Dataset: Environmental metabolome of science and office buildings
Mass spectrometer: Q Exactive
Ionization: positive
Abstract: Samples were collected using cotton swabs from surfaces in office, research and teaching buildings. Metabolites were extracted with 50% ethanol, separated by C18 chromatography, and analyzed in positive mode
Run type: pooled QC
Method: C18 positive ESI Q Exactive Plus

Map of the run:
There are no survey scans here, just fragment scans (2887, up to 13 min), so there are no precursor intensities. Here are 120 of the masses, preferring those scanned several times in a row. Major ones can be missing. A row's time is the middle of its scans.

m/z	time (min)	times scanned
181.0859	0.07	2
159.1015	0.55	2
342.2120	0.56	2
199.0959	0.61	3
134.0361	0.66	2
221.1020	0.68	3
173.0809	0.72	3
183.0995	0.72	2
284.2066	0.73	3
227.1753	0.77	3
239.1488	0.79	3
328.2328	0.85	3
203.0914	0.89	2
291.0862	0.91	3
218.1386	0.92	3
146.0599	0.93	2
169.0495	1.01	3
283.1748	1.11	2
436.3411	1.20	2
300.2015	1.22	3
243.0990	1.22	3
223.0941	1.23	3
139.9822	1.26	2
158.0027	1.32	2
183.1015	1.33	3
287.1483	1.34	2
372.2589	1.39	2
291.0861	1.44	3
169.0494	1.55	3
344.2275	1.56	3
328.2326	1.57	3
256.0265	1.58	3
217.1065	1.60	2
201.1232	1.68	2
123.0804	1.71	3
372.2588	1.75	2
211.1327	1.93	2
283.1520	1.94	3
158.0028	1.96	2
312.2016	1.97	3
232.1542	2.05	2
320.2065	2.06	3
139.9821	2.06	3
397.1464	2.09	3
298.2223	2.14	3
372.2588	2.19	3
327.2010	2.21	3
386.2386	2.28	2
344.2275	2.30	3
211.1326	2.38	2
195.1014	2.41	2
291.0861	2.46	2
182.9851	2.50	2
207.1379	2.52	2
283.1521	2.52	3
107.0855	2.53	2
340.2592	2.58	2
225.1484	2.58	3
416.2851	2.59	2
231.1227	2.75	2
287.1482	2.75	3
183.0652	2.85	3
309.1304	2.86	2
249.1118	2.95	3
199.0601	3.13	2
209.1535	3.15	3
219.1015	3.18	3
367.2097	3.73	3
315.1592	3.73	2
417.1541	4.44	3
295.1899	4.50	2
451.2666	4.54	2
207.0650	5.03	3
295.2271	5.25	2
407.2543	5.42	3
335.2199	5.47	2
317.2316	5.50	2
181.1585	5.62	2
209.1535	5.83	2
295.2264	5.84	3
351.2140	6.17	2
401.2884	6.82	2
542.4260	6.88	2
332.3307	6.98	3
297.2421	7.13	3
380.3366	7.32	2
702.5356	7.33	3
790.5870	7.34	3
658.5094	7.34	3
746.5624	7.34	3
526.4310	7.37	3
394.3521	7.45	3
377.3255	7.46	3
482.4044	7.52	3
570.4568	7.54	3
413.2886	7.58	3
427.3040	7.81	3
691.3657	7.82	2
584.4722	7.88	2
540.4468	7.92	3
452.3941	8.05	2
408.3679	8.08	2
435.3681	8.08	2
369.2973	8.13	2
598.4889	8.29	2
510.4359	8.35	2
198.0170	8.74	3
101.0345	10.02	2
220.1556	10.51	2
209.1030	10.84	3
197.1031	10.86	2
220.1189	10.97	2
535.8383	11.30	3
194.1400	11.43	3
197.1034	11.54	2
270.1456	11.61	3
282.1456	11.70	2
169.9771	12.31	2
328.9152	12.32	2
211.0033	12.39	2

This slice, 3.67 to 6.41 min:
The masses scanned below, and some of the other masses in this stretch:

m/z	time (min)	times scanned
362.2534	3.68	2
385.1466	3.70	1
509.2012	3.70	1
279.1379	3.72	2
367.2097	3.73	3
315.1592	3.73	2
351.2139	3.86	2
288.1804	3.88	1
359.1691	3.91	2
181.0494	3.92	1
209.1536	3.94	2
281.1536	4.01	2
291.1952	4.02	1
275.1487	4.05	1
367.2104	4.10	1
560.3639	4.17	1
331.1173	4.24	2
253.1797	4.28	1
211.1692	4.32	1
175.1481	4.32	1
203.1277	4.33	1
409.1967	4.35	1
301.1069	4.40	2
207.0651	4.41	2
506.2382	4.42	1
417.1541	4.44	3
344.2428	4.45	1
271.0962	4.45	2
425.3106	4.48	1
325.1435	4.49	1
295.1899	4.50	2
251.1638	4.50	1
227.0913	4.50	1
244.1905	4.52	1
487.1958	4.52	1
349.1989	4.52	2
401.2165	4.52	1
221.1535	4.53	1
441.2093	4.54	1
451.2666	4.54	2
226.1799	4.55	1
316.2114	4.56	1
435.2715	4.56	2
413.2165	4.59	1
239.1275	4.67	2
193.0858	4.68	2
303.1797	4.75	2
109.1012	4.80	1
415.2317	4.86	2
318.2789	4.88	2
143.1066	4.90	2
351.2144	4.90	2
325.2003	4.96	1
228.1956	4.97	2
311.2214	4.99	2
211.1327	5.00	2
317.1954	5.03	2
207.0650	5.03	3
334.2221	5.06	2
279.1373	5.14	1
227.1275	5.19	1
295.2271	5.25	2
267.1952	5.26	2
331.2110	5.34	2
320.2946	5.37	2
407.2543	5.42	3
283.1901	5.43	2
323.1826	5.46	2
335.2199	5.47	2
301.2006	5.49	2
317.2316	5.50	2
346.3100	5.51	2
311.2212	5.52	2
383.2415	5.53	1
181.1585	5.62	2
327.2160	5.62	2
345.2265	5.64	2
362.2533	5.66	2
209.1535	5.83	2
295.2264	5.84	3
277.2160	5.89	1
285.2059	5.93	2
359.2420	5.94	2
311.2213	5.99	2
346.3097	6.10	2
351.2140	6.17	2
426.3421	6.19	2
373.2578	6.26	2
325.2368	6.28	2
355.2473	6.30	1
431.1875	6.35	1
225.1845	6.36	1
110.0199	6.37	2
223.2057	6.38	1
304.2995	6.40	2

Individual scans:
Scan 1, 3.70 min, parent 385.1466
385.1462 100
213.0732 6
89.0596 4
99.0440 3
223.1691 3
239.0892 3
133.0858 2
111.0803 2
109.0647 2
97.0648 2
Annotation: Ion C16H26NaO9+, likely [M+Na]+ of C16H26O9; structure open.
Annotated peaks:
- 385.1462 = C16H26NaO9+ precursor
- 239.0892 = C10H16NaO5+ (C6H10O4 lost)
- 223.1691 = C14H23O2+ (C2H3NaO7 lost)
- 213.0732 = C8H14NaO5+ (C8H12O4 lost)
- 133.0858 = C6H13O3+
- 111.0803 = C7H11O+
- 109.0647 = C7H9O+
- 99.0440 = C5H7O2+
- 97.0648 = C6H9O+
- 89.0596 = C4H9O2+

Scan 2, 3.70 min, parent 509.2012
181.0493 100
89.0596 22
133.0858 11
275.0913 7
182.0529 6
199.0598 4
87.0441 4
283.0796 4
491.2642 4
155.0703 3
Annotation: Ion C25H33O11+, likely [M+H]+ of C25H32O11; structure open.
Annotated peaks:
- 275.0913 = C15H15O5+
- 199.0598 = C9H11O5+
- 181.0493 = C9H9O4+
- 133.0858 = C6H13O3+
- 89.0596 = C4H9O2+
Possible structures for C25H32O11 [M+H]+ (probability):
- COc1cc(C(=O)OCC2OC(Oc3cc(C)c(O)cc3C(C)C)C(O)C(O)C2O)cc(OC)c1O (in silico) (0.12)
- not listed (0.88)

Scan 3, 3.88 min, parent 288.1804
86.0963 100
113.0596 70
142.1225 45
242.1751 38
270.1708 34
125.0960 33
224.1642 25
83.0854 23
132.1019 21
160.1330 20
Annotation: Ion C14H26NO5+, likely [M+H]+ of C14H25NO5; structure open.
Annotated peaks:
- 242.1751 = C13H24NO3+ (CH2O2 lost)
- 224.1642 = C13H22NO2+ (CH2O2 + H2O lost)
- 160.1330 = C8H18NO2+ (C6H8O3 lost)
- 142.1225 = C8H16NO+ (C6H10O4 lost)
- 132.1019 = C6H14NO2+ (C8H12O3 lost)
- 125.0960 = C8H13O+ (C6H13NO4 lost)
- 113.0596 = C6H9O2+ (C8H17NO3 lost)
- 86.0963 = C5H12N+
- 83.0854 = C6H11+

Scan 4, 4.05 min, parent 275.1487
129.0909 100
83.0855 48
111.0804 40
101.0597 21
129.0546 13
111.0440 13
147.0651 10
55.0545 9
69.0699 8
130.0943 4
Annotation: Ion C13H23O6+, likely [M+H]+ of C13H22O6; structure open.
Annotated peaks:
- 147.0651 = C6H11O4+ (C7H12O2 lost)
- 129.0909 = C7H13O2+ (C6H10O4 lost)
- 129.0546 = C6H9O3+ (C7H14O3 lost)
- 111.0804 = C7H11O+ (C6H12O5 lost)
- 111.0440 = C6H7O2+ (C7H16O4 lost)
- 101.0597 = C5H9O2+ (C8H14O4 lost)
- 83.0855 = C6H11+ (C7H12O6 lost)
- 69.0699 = C5H9+
- 55.0545 = C4H7+

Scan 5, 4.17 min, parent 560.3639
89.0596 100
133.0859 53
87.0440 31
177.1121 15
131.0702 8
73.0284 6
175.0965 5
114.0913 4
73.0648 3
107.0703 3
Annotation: Ion C25H54NO12+, likely [M+NH4]+ of C25H50O12; structure open. Likely class: Organooxygen compounds.
Annotated peaks:
- 177.1121 = C8H17O4+
- 175.0965 = C8H15O4+
- 133.0859 = C6H13O3+
- 131.0702 = C6H11O3+
- 89.0596 = C4H9O2+
- 87.0440 = C4H7O2+
- 73.0284 = C3H5O2+
Possible structures for C25H50O12 [M+NH4]+ (probability):
- C=CCOCCOCCOCCOCCOCCOCCOCCOCCOCCOCCOCCO (0.44)
- CC(C)(C)OC(=O)CCOCCOCCOCCOCCOCCOCCOCCOCCOCCO (0.05)
- C=C(C)OCCOCCOCCOCCOCCOCCOCCOCCOCCOCCOCCO (in silico) (0.03)
- not listed (0.48)

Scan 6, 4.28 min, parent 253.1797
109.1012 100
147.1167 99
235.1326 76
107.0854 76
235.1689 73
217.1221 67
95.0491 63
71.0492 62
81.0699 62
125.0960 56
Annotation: Composition C15H25O3+; not identified further.
Annotated peaks:
- 235.1689 = C15H23O2+ (H2O lost)
- 147.1167 = C11H15+ (C4H10O3 lost)
- 125.0960 = C8H13O+ (C7H12O2 lost)
- 109.1012 = C8H13+ (C7H12O3 lost)
- 107.0854 = C8H11+ (C7H14O3 lost)
- 95.0491 = C6H7O+ (C9H18O2 lost)
- 81.0699 = C6H9+ (C9H16O3 lost)
- 71.0492 = C4H7O+ (C11H18O2 lost)

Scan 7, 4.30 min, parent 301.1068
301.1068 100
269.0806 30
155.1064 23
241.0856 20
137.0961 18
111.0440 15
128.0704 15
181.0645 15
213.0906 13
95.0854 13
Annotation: Composition C17H17O5+; not identified further.
Annotated peaks:
- 301.1068 = C17H17O5+ precursor
- 269.0806 = C16H13O4+ (CH4O lost)
- 241.0856 = C15H13O3+ (C2H4O2 lost)
- 213.0906 = C14H13O2+ (C3H4O3 lost)
- 181.0645 = C13H9O+ (C4H8O4 lost)
- 137.0961 = C9H13O+ (C8H4O4 lost)
- 111.0440 = C6H7O2+ (C11H10O3 lost)
- 95.0854 = C7H11+

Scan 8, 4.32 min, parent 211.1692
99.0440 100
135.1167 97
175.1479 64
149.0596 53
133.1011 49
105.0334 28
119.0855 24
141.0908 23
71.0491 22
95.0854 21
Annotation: Composition C13H23O2+; not identified further.
Annotated peaks:
- 175.1479 = C13H19+ (2 H2O lost)
- 141.0908 = C8H13O2+ (C5H10 lost)
- 135.1167 = C10H15+ (C3H8O2 lost)
- 133.1011 = C10H13+
- 99.0440 = C5H7O2+ (C8H16 lost)
- 95.0854 = C7H11+ (C6H12O2 lost)
- 71.0491 = C4H7O+ (C9H16O lost)

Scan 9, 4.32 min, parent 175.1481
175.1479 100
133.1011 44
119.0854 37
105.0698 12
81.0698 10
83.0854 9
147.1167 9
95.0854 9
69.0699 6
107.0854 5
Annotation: Composition C13H19+; not identified further.
Annotated peaks:
- 175.1479 = C13H19+ precursor
- 147.1167 = C11H15+ (C2H4 lost)
- 133.1011 = C10H13+ (C3H6 lost)
- 119.0854 = C9H11+ (C4H8 lost)
- 107.0854 = C8H11+ (C5H8 lost)
- 105.0698 = C8H9+ (C5H10 lost)
- 95.0854 = C7H11+ (C6H8 lost)
- 83.0854 = C6H11+ (C7H8 lost)
- 81.0698 = C6H9+ (C7H10 lost)
- 69.0699 = C5H9+ (C8H10 lost)
Possible structures for C13H20O [M+H-H2O]+ (probability):
- 2,5,5-trimethyl-1,3,6,7-tetrahydronaphthalen-2-ol, CC1(O)CC=C2C(=CCCC2(C)C)C1 (0.12)
- CC1=CC2=CC(O)CC(C)(C)C2CC1 (in silico) (0.03)
- not listed (0.85)

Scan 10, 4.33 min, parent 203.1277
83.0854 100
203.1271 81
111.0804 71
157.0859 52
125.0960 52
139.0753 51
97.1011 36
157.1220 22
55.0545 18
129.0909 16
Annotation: Ion C10H19O4+, likely [M+H]+ of C10H18O4; structure open.
Annotated peaks:
- 203.1271 = C10H19O4+ precursor
- 157.1220 = C9H17O2+ (CH2O2 lost)
- 157.0859 = C8H13O3+ (C2H6O lost)
- 139.0753 = C8H11O2+
- 129.0909 = C7H13O2+ (C3H6O2 lost)
- 125.0960 = C8H13O+ (C2H6O3 lost)
- 111.0804 = C7H11O+ (C3H8O3 lost)
- 97.1011 = C7H13+ (C3H6O4 lost)
- 83.0854 = C6H11+ (C4H8O4 lost)
- 55.0545 = C4H7+ (C6H12O4 lost)
Possible structures for C10H18O4 [M+H]+ (probability):
- 8-ethoxy-8-oxooctanoic acid, CCOC(=O)CCCCCCC(=O)O (0.41)
- Sebacic acid, O=C(O)CCCCCCCCC(=O)O (0.05)
- not listed (0.54)

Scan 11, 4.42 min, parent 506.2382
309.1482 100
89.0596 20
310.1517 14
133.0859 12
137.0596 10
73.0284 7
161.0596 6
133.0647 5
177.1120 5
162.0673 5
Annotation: Ion C26H36NO9+, likely [M+NH4]+ of C26H32O9; structure open.
Annotated peaks:
- 309.1482 = C20H21O3+ (C6H15NO6 lost)
- 177.1120 = C8H17O4+
- 161.0596 = C10H9O2+
- 137.0596 = C8H9O2+
- 133.0859 = C6H13O3+
- 133.0647 = C9H9O+
- 89.0596 = C4H9O2+
- 73.0284 = C3H5O2+

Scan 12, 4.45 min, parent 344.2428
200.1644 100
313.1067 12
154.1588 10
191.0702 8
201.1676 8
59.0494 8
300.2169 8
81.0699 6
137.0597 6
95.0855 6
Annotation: Composition C18H34NO5+; not identified further.
Annotated peaks:
- 300.2169 = C16H30NO4+ (C2H4O lost)
- 200.1644 = C11H22NO2+ (C7H12O3 lost)
- 154.1588 = C10H20N+ (C8H14O5 lost)
- 137.0597 = C8H9O2+
- 95.0855 = C7H11+
- 81.0699 = C6H9+
- 59.0494 = C3H7O+

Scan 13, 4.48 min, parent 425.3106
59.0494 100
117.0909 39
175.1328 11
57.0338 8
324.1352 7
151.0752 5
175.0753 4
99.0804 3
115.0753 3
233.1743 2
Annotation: Neutral formula C21H44O8 ([M+H]+); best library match PPG (7), SMILES C(OC(C)COC(C)COC(C)COC(C)COC(C)CO)C(C)OCC(C)O.
Annotated peaks:
- 233.1743 = C12H25O4+ (C9H20O4 lost)
- 175.1328 = C9H19O3+
- 117.0909 = C6H13O2+
- 115.0753 = C6H11O2+
- 99.0804 = C6H11O+
- 59.0494 = C3H7O+
- 57.0338 = C3H5O+

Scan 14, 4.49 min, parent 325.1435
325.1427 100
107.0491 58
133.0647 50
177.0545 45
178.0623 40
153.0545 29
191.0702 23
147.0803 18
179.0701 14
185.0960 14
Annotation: Composition C20H21O4+; not identified further.
Annotated peaks:
- 325.1427 = C20H21O4+ precursor
- 191.0702 = C11H11O3+ (C9H10O lost)
- 185.0960 = C13H13O+ (C7H8O3 lost)
- 179.0701 = C10H11O3+ (C10H10O lost)
- 178.0623 = C10H10O3+•
- 177.0545 = C10H9O3+ (C10H12O lost)
- 153.0545 = C8H9O3+ (C12H12O lost)
- 147.0803 = C10H11O+ (C10H10O3 lost)
- 133.0647 = C9H9O+ (C11H12O3 lost)
- 107.0491 = C7H7O+

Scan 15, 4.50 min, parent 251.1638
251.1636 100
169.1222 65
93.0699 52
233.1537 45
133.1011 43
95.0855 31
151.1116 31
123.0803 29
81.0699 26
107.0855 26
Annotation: Composition C15H23O3+; not identified further.
Annotated peaks:
- 251.1636 = C15H23O3+ precursor
- 233.1537 = C15H21O2+ (H2O lost)
- 169.1222 = C10H17O2+ (C5H6O lost)
- 151.1116 = C10H15O+ (C5H8O2 lost)
- 133.1011 = C10H13+ (C5H10O3 lost)
- 123.0803 = C8H11O+ (C7H12O2 lost)
- 107.0855 = C8H11+ (C7H12O3 lost)
- 95.0855 = C7H11+ (C8H12O3 lost)
- 93.0699 = C7H9+ (C8H14O3 lost)
- 81.0699 = C6H9+ (C9H14O3 lost)

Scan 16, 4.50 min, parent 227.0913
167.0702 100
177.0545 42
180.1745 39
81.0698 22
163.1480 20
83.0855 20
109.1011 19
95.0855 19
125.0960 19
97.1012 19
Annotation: Ion C11H15O5+, likely [M+H]+ of C11H14O5; structure open.
Annotated peaks:
- 177.0545 = C10H9O3+
- 167.0702 = C9H11O3+ (C2H4O2 lost)
- 125.0960 = C8H13O+ (C3H2O4 lost)
- 109.1011 = C8H13+ (C3H2O5 lost)
- 97.1012 = C7H13+ (C4H2O5 lost)
- 95.0855 = C7H11+ (C4H4O5 lost)
- 83.0855 = C6H11+ (C5H4O5 lost)
- 81.0698 = C6H9+ (C5H6O5 lost)

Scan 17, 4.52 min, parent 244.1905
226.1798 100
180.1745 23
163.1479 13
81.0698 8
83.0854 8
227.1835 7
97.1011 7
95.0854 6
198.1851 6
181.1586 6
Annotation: Ion C13H26NO3+, likely [M+H]+ of C13H25NO3; structure open. Likely class: Fatty Acyls.
Annotated peaks:
- 226.1798 = C13H24NO2+ (H2O lost)
- 198.1851 = C12H24NO+ (CH2O2 lost)
- 181.1586 = C12H21O+ (CH5NO2 lost)
- 180.1745 = C12H22N+ (CH2O2 + H2O lost)
- 163.1479 = C12H19+
- 97.1011 = C7H13+ (C6H13NO3 lost)
- 95.0854 = C7H11+ (C6H15NO3 lost)
- 83.0854 = C6H11+ (C7H15NO3 lost)
- 81.0698 = C6H9+ (C7H17NO3 lost)
Possible structures for C13H25NO3 [M+H]+ (probability):
- 13-amino-13-oxotridecanoic acid, NC(=O)CCCCCCCCCCCC(=O)O (in silico) (0.21)
- not listed (0.79)

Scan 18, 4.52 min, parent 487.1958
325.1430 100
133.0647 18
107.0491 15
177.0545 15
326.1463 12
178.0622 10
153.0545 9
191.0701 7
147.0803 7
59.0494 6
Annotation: The ion is best explained as C26H31O9+.
Annotated peaks:
- 325.1430 = C20H21O4+ (C6H10O5 lost)
- 191.0701 = C11H11O3+
- 177.0545 = C10H9O3+
- 153.0545 = C8H9O3+
- 147.0803 = C10H11O+
- 133.0647 = C9H9O+
- 107.0491 = C7H7O+
- 59.0494 = C3H7O+

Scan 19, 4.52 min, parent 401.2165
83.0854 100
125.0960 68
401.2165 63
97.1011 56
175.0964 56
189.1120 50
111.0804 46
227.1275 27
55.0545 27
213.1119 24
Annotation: Ion formula probably C20H33O8+.
Annotated peaks:
- 401.2165 = C20H33O8+ precursor
- 227.1275 = C12H19O4+ (C8H14O4 lost)
- 213.1119 = C11H17O4+ (C9H16O4 lost)
- 189.1120 = C9H17O4+
- 175.0964 = C8H15O4+
- 125.0960 = C8H13O+
- 111.0804 = C7H11O+
- 97.1011 = C7H13+
- 83.0854 = C6H11+
- 55.0545 = C4H7+

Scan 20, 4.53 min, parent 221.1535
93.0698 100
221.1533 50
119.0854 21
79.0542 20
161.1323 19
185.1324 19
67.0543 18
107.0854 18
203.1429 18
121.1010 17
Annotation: Composition C14H21O2+; not identified further.
Annotated peaks:
- 221.1533 = C14H21O2+ precursor
- 203.1429 = C14H19O+ (H2O lost)
- 185.1324 = C14H17+ (2 H2O lost)
- 161.1323 = C12H17+ (C2H4O2 lost)
- 121.1010 = C9H13+ (C5H8O2 lost)
- 119.0854 = C9H11+ (C5H10O2 lost)
- 107.0854 = C8H11+ (C6H10O2 lost)
- 93.0698 = C7H9+ (C7H12O2 lost)
- 79.0542 = C6H7+ (C8H14O2 lost)
- 67.0543 = C5H7+ (C9H14O2 lost)

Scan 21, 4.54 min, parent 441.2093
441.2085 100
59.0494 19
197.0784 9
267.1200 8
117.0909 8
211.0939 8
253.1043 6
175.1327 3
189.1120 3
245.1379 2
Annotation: Ion C20H34NaO9+, likely [M+Na]+ of C20H34O9; structure open.
Annotated peaks:
- 441.2085 = C20H34NaO9+ precursor
- 267.1200 = C12H20NaO5+ (C8H14O4 lost)
- 253.1043 = C11H18NaO5+ (C9H16O4 lost)
- 245.1379 = C12H21O5+ (C8H13NaO4 lost)
- 211.0939 = C9H16NaO4+
- 197.0784 = C8H14NaO4+
- 189.1120 = C9H17O4+
- 175.1327 = C9H19O3+
- 117.0909 = C6H13O2+
- 59.0494 = C3H7O+

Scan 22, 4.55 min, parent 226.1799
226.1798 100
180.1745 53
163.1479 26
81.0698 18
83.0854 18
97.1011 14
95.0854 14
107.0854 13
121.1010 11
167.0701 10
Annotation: Composition C13H24NO2+; not identified further.
Annotated peaks:
- 226.1798 = C13H24NO2+ precursor
- 180.1745 = C12H22N+ (CH2O2 lost)
- 163.1479 = C12H19+ (CH5NO2 lost)
- 121.1010 = C9H13+ (C4H11NO2 lost)
- 107.0854 = C8H11+ (C5H13NO2 lost)
- 97.1011 = C7H13+ (C6H11NO2 lost)
- 95.0854 = C7H11+ (C6H13NO2 lost)
- 83.0854 = C6H11+ (C7H13NO2 lost)
- 81.0698 = C6H9+ (C7H15NO2 lost)

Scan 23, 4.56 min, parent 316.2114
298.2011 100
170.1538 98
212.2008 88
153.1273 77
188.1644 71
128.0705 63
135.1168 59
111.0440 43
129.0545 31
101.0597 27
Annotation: Ion C16H30NO5+, likely [M+H]+ of C16H29NO5; structure open.
Annotated peaks:
- 298.2011 = C16H28NO4+ (H2O lost)
- 212.2008 = C13H26NO+ (C3H4O4 lost)
- 188.1644 = C10H22NO2+ (C6H8O3 lost)
- 170.1538 = C10H20NO+ (C6H10O4 lost)
- 153.1273 = C10H17O+ (C6H13NO4 lost)
- 135.1168 = C10H15+ (C6H15NO5 lost)
- 129.0545 = C6H9O3+ (C10H21NO2 lost)
- 128.0705 = C6H10NO2+ (C10H20O3 lost)
- 111.0440 = C6H7O2+
- 101.0597 = C5H9O2+

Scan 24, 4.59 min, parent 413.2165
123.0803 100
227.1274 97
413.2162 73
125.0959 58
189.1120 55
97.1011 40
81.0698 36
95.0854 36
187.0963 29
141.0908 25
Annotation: Composition C21H33O8+; not identified further. Another ion of the same compound would help confirm this.
Annotated peaks:
- 413.2162 = C21H33O8+ precursor
- 227.1274 = C12H19O4+ (C9H14O4 lost)
- 189.1120 = C9H17O4+
- 187.0963 = C9H15O4+
- 141.0908 = C8H13O2+
- 125.0959 = C8H13O+
- 123.0803 = C8H11O+
- 97.1011 = C7H13+
- 95.0854 = C7H11+
- 81.0698 = C6H9+

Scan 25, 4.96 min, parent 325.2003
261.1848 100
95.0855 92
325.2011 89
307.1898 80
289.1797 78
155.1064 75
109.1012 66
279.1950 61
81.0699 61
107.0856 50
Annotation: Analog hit: FA 18:2;O3 | [M+H-2H2O]+ | delta +31.9898 | +O2. That gives C18H29O5+. The scaffold is a hypothesis.
Annotated peaks:
- 325.2011 = C18H29O5+ precursor
- 307.1898 = C18H27O4+ (H2O lost)
- 289.1797 = C18H25O3+ (2 H2O lost)
- 279.1950 = C17H27O3+ (CH2O2 lost)
- 261.1848 = C17H25O2+ (CH2O2 + H2O lost)
- 155.1064 = C9H15O2+ (C9H14O3 lost)
- 109.1012 = C8H13+
- 107.0856 = C8H11+
- 95.0855 = C7H11+
- 81.0699 = C6H9+

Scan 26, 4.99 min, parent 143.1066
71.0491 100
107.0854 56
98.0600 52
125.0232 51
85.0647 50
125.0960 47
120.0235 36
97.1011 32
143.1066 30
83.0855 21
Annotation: Composition C8H15O2+; not identified further.
Annotated peaks:
- 143.1066 = C8H15O2+ precursor
- 125.0960 = C8H13O+ (H2O lost)
- 107.0854 = C8H11+ (2 H2O lost)
- 97.1011 = C7H13+ (CH2O2 lost)
- 85.0647 = C5H9O+ (C3H6O lost)
- 83.0855 = C6H11+ (C2H4O2 lost)
- 71.0491 = C4H7O+ (C4H8O lost)

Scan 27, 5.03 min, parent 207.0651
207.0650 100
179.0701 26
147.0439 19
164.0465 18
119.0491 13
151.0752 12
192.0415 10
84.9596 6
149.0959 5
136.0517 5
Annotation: Composition C11H11O4+; not identified further.
Annotated peaks:
- 207.0650 = C11H11O4+ precursor
- 192.0415 = C10H8O4+•
- 179.0701 = C10H11O3+ (CO lost)
- 164.0465 = C9H8O3+•
- 151.0752 = C9H11O2+ (C2O2 lost)
- 147.0439 = C9H7O2+ (C2H4O2 lost)
- 136.0517 = C8H8O2+•
- 119.0491 = C8H7O+ (C3H4O3 lost)

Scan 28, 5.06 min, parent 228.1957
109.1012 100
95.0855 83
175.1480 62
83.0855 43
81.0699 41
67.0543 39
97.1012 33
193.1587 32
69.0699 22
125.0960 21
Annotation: Composition C13H26NO2+; not identified further.
Annotated peaks:
- 193.1587 = C13H21O+ (H2O + NH3 lost)
- 175.1480 = C13H19+ (2 H2O + NH3 lost)
- 125.0960 = C8H13O+ (C5H13NO lost)
- 109.1012 = C8H13+ (C5H13NO2 lost)
- 97.1012 = C7H13+ (C6H13NO2 lost)
- 95.0855 = C7H11+ (C6H15NO2 lost)
- 83.0855 = C6H11+ (C7H15NO2 lost)
- 81.0699 = C6H9+ (C7H17NO2 lost)
- 69.0699 = C5H9+ (C8H17NO2 lost)
- 67.0543 = C5H7+ (C8H19NO2 lost)

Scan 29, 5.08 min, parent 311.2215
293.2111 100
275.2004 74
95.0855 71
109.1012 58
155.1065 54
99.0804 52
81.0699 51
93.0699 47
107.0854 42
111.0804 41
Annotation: Composition C18H31O4+; not identified further.
Annotated peaks:
- 293.2111 = C18H29O3+ (H2O lost)
- 275.2004 = C18H27O2+ (2 H2O lost)
- 155.1065 = C9H15O2+ (C9H16O2 lost)
- 111.0804 = C7H11O+
- 109.1012 = C8H13+
- 107.0854 = C8H11+
- 99.0804 = C6H11O+
- 95.0855 = C7H11+
- 93.0699 = C7H9+
- 81.0699 = C6H9+

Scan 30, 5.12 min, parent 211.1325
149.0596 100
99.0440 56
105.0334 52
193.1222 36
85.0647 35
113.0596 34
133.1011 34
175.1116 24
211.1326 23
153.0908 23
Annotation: Composition C12H19O3+; not identified further.
Annotated peaks:
- 211.1326 = C12H19O3+ precursor
- 193.1222 = C12H17O2+ (H2O lost)
- 175.1116 = C12H15O+ (2 H2O lost)
- 153.0908 = C9H13O2+ (C3H6O lost)
- 149.0596 = C9H9O2+
- 133.1011 = C10H13+ (C2H6O3 lost)
- 113.0596 = C6H9O2+ (C6H10O lost)
- 105.0334 = C7H5O+
- 99.0440 = C5H7O2+ (C7H12O lost)
- 85.0647 = C5H9O+ (C7H10O2 lost)

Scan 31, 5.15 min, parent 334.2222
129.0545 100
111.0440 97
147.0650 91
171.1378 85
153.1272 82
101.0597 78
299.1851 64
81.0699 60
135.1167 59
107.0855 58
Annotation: Composition C16H32NO6+; not identified further.
Annotated peaks:
- 299.1851 = C16H27O5+ (H2O + NH3 lost)
- 171.1378 = C10H19O2+ (C6H13NO4 lost)
- 153.1272 = C10H17O+ (C6H15NO5 lost)
- 147.0650 = C6H11O4+ (C10H21NO2 lost)
- 135.1167 = C10H15+
- 129.0545 = C6H9O3+
- 111.0440 = C6H7O2+
- 107.0855 = C8H11+
- 101.0597 = C5H9O2+
- 81.0699 = C6H9+

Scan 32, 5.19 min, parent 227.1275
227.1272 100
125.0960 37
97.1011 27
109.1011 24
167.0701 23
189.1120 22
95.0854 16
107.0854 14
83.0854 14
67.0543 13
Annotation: Composition C12H19O4+; not identified further.
Annotated peaks:
- 227.1272 = C12H19O4+ precursor
- 189.1120 = C9H17O4+ (C3H2 lost)
- 167.0701 = C9H11O3+ (C3H8O lost)
- 125.0960 = C8H13O+ (C4H6O3 lost)
- 109.1011 = C8H13+ (C4H6O4 lost)
- 107.0854 = C8H11+ (C4H8O4 lost)
- 97.1011 = C7H13+ (C5H6O4 lost)
- 95.0854 = C7H11+ (C5H8O4 lost)
- 83.0854 = C6H11+ (C6H8O4 lost)
- 67.0543 = C5H7+ (C7H12O4 lost)

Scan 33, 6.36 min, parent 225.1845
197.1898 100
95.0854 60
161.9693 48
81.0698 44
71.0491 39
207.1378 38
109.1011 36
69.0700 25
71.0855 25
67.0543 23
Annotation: Composition C14H25O2+; not identified further. Likely class: Fatty Acyls.
Annotated peaks:
- 197.1898 = C13H25O+ (CO lost)
- 109.1011 = C8H13+ (C6H12O2 lost)
- 95.0854 = C7H11+ (C7H14O2 lost)
- 81.0698 = C6H9+ (C8H16O2 lost)
- 71.0855 = C5H11+ (C9H14O2 lost)
- 71.0491 = C4H7O+ (C10H18O lost)
- 69.0700 = C5H9+ (C9H16O2 lost)
- 67.0543 = C5H7+ (C9H18O2 lost)

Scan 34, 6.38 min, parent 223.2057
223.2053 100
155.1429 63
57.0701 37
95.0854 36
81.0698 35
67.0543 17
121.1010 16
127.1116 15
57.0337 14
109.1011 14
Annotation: Composition C15H27O+; not identified further.
Annotated peaks:
- 223.2053 = C15H27O+ precursor
- 155.1429 = C10H19O+ (C5H8 lost)
- 127.1116 = C8H15O+ (C7H12 lost)
- 121.1010 = C9H13+ (C6H14O lost)
- 109.1011 = C8H13+ (C7H14O lost)
- 95.0854 = C7H11+ (C8H16O lost)
- 81.0698 = C6H9+ (C9H18O lost)
- 67.0543 = C5H7+ (C10H20O lost)
- 57.0701 = C4H9+ (C11H18O lost)
- 57.0337 = C3H5O+ (C12H22 lost)

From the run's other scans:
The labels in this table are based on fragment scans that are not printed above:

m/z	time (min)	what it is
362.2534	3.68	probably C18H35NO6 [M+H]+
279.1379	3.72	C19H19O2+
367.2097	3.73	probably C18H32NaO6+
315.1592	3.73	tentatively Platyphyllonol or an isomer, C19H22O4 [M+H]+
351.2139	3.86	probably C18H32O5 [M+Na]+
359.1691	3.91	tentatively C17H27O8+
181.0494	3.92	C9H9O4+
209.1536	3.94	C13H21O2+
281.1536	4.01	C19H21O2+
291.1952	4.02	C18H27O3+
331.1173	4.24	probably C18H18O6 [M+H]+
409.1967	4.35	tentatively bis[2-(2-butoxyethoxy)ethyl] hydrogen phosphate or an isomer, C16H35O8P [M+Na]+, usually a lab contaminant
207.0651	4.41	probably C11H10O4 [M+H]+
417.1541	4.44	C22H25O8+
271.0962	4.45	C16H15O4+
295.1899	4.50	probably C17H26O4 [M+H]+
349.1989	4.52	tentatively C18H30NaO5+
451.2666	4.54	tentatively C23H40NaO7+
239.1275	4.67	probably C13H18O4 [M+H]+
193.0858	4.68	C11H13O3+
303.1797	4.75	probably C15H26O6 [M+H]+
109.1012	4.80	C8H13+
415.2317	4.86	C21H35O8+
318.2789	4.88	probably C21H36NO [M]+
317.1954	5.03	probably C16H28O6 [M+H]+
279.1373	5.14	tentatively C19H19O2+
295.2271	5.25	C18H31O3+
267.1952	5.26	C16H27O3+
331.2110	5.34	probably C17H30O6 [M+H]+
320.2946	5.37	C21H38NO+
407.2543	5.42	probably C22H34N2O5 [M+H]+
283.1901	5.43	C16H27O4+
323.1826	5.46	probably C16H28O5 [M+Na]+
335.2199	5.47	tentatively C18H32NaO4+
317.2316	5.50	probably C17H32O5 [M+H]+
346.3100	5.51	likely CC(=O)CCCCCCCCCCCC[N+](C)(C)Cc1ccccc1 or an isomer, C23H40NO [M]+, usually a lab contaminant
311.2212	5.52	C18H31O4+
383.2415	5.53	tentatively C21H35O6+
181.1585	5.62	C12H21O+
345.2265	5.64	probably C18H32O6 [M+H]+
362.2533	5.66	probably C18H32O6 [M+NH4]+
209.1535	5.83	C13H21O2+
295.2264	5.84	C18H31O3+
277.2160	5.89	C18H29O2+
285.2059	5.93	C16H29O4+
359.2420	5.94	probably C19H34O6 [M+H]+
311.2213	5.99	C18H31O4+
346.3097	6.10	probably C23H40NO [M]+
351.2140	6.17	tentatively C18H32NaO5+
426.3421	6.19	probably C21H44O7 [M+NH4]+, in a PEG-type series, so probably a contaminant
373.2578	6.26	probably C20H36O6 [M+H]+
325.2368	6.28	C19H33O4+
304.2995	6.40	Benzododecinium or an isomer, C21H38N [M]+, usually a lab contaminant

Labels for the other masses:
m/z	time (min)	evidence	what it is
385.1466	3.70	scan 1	probably C16H26O9 [M+Na]+
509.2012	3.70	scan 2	probably C25H32O11 [M+H]+
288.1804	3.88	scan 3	probably C14H25NO5 [M+H]+
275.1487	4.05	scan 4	probably C13H22O6 [M+H]+
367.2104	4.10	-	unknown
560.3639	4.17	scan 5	probably C25H50O12 [M+NH4]+, in a PEG-type series, so probably a contaminant
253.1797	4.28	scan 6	C15H25O3+
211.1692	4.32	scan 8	C13H23O2+
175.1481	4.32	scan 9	C13H19+
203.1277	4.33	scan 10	probably C10H18O4 [M+H]+
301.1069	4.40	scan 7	C17H17O5+
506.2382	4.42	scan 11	probably C26H32O9 [M+NH4]+
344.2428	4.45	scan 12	C18H34NO5+
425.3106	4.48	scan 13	putatively PPG (7), C21H44O8 [M+H]+, usually a lab contaminant
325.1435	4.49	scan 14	C20H21O4+
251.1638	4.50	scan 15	C15H23O3+
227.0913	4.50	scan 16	probably C11H14O5 [M+H]+
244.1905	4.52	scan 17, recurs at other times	probably C13H25NO3 [M+H]+ (perhaps background, or a peak's tail)
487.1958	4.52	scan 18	C26H31O9+
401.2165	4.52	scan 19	tentatively C20H33O8+
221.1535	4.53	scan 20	C14H21O2+
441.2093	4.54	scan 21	probably C20H34O9 [M+Na]+
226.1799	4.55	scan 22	C13H24NO2+
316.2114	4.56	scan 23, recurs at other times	probably C16H29NO5 [M+H]+ (perhaps background, or a peak's tail)
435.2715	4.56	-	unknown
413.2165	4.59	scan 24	probably C21H33O8+
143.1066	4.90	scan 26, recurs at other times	C8H15O2+ (perhaps background, or a peak's tail)
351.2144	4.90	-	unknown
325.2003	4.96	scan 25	C18H29O5+
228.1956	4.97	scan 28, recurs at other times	C13H26NO2+ (perhaps background, or a peak's tail)
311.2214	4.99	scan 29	C18H31O4+
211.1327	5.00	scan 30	C12H19O3+
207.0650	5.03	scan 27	C11H11O4+
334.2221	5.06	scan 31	C16H32NO6+
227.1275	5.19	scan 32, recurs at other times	C12H19O4+ (perhaps background, or a peak's tail)
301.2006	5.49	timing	probably [M+H]+ of the molecule that gives 323.1826 (C16H28O5)
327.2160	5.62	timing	probably [M+H-H2O]+ of the molecule that gives 345.2265 (C18H32O6)
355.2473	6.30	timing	probably [M+H-H2O]+ of the molecule that gives 373.2578 (C20H36O6)
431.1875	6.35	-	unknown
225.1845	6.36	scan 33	C14H25O2+
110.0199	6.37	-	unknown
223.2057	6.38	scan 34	C15H27O+

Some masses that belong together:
- At 5.46 min, 2 masses probably come from one molecule, C16H28O5: 323.1826 [M+Na]+ and 301.2006 [M+H]+.
- At 5.64 min, 2 masses probably come from one molecule, C18H32O6: 345.2265 [M+H]+ and 327.2160 [M+H-H2O]+.
- At 6.26 min, 2 masses probably come from one molecule, C20H36O6: 373.2578 [M+H]+ and 355.2473 [M+H-H2O]+.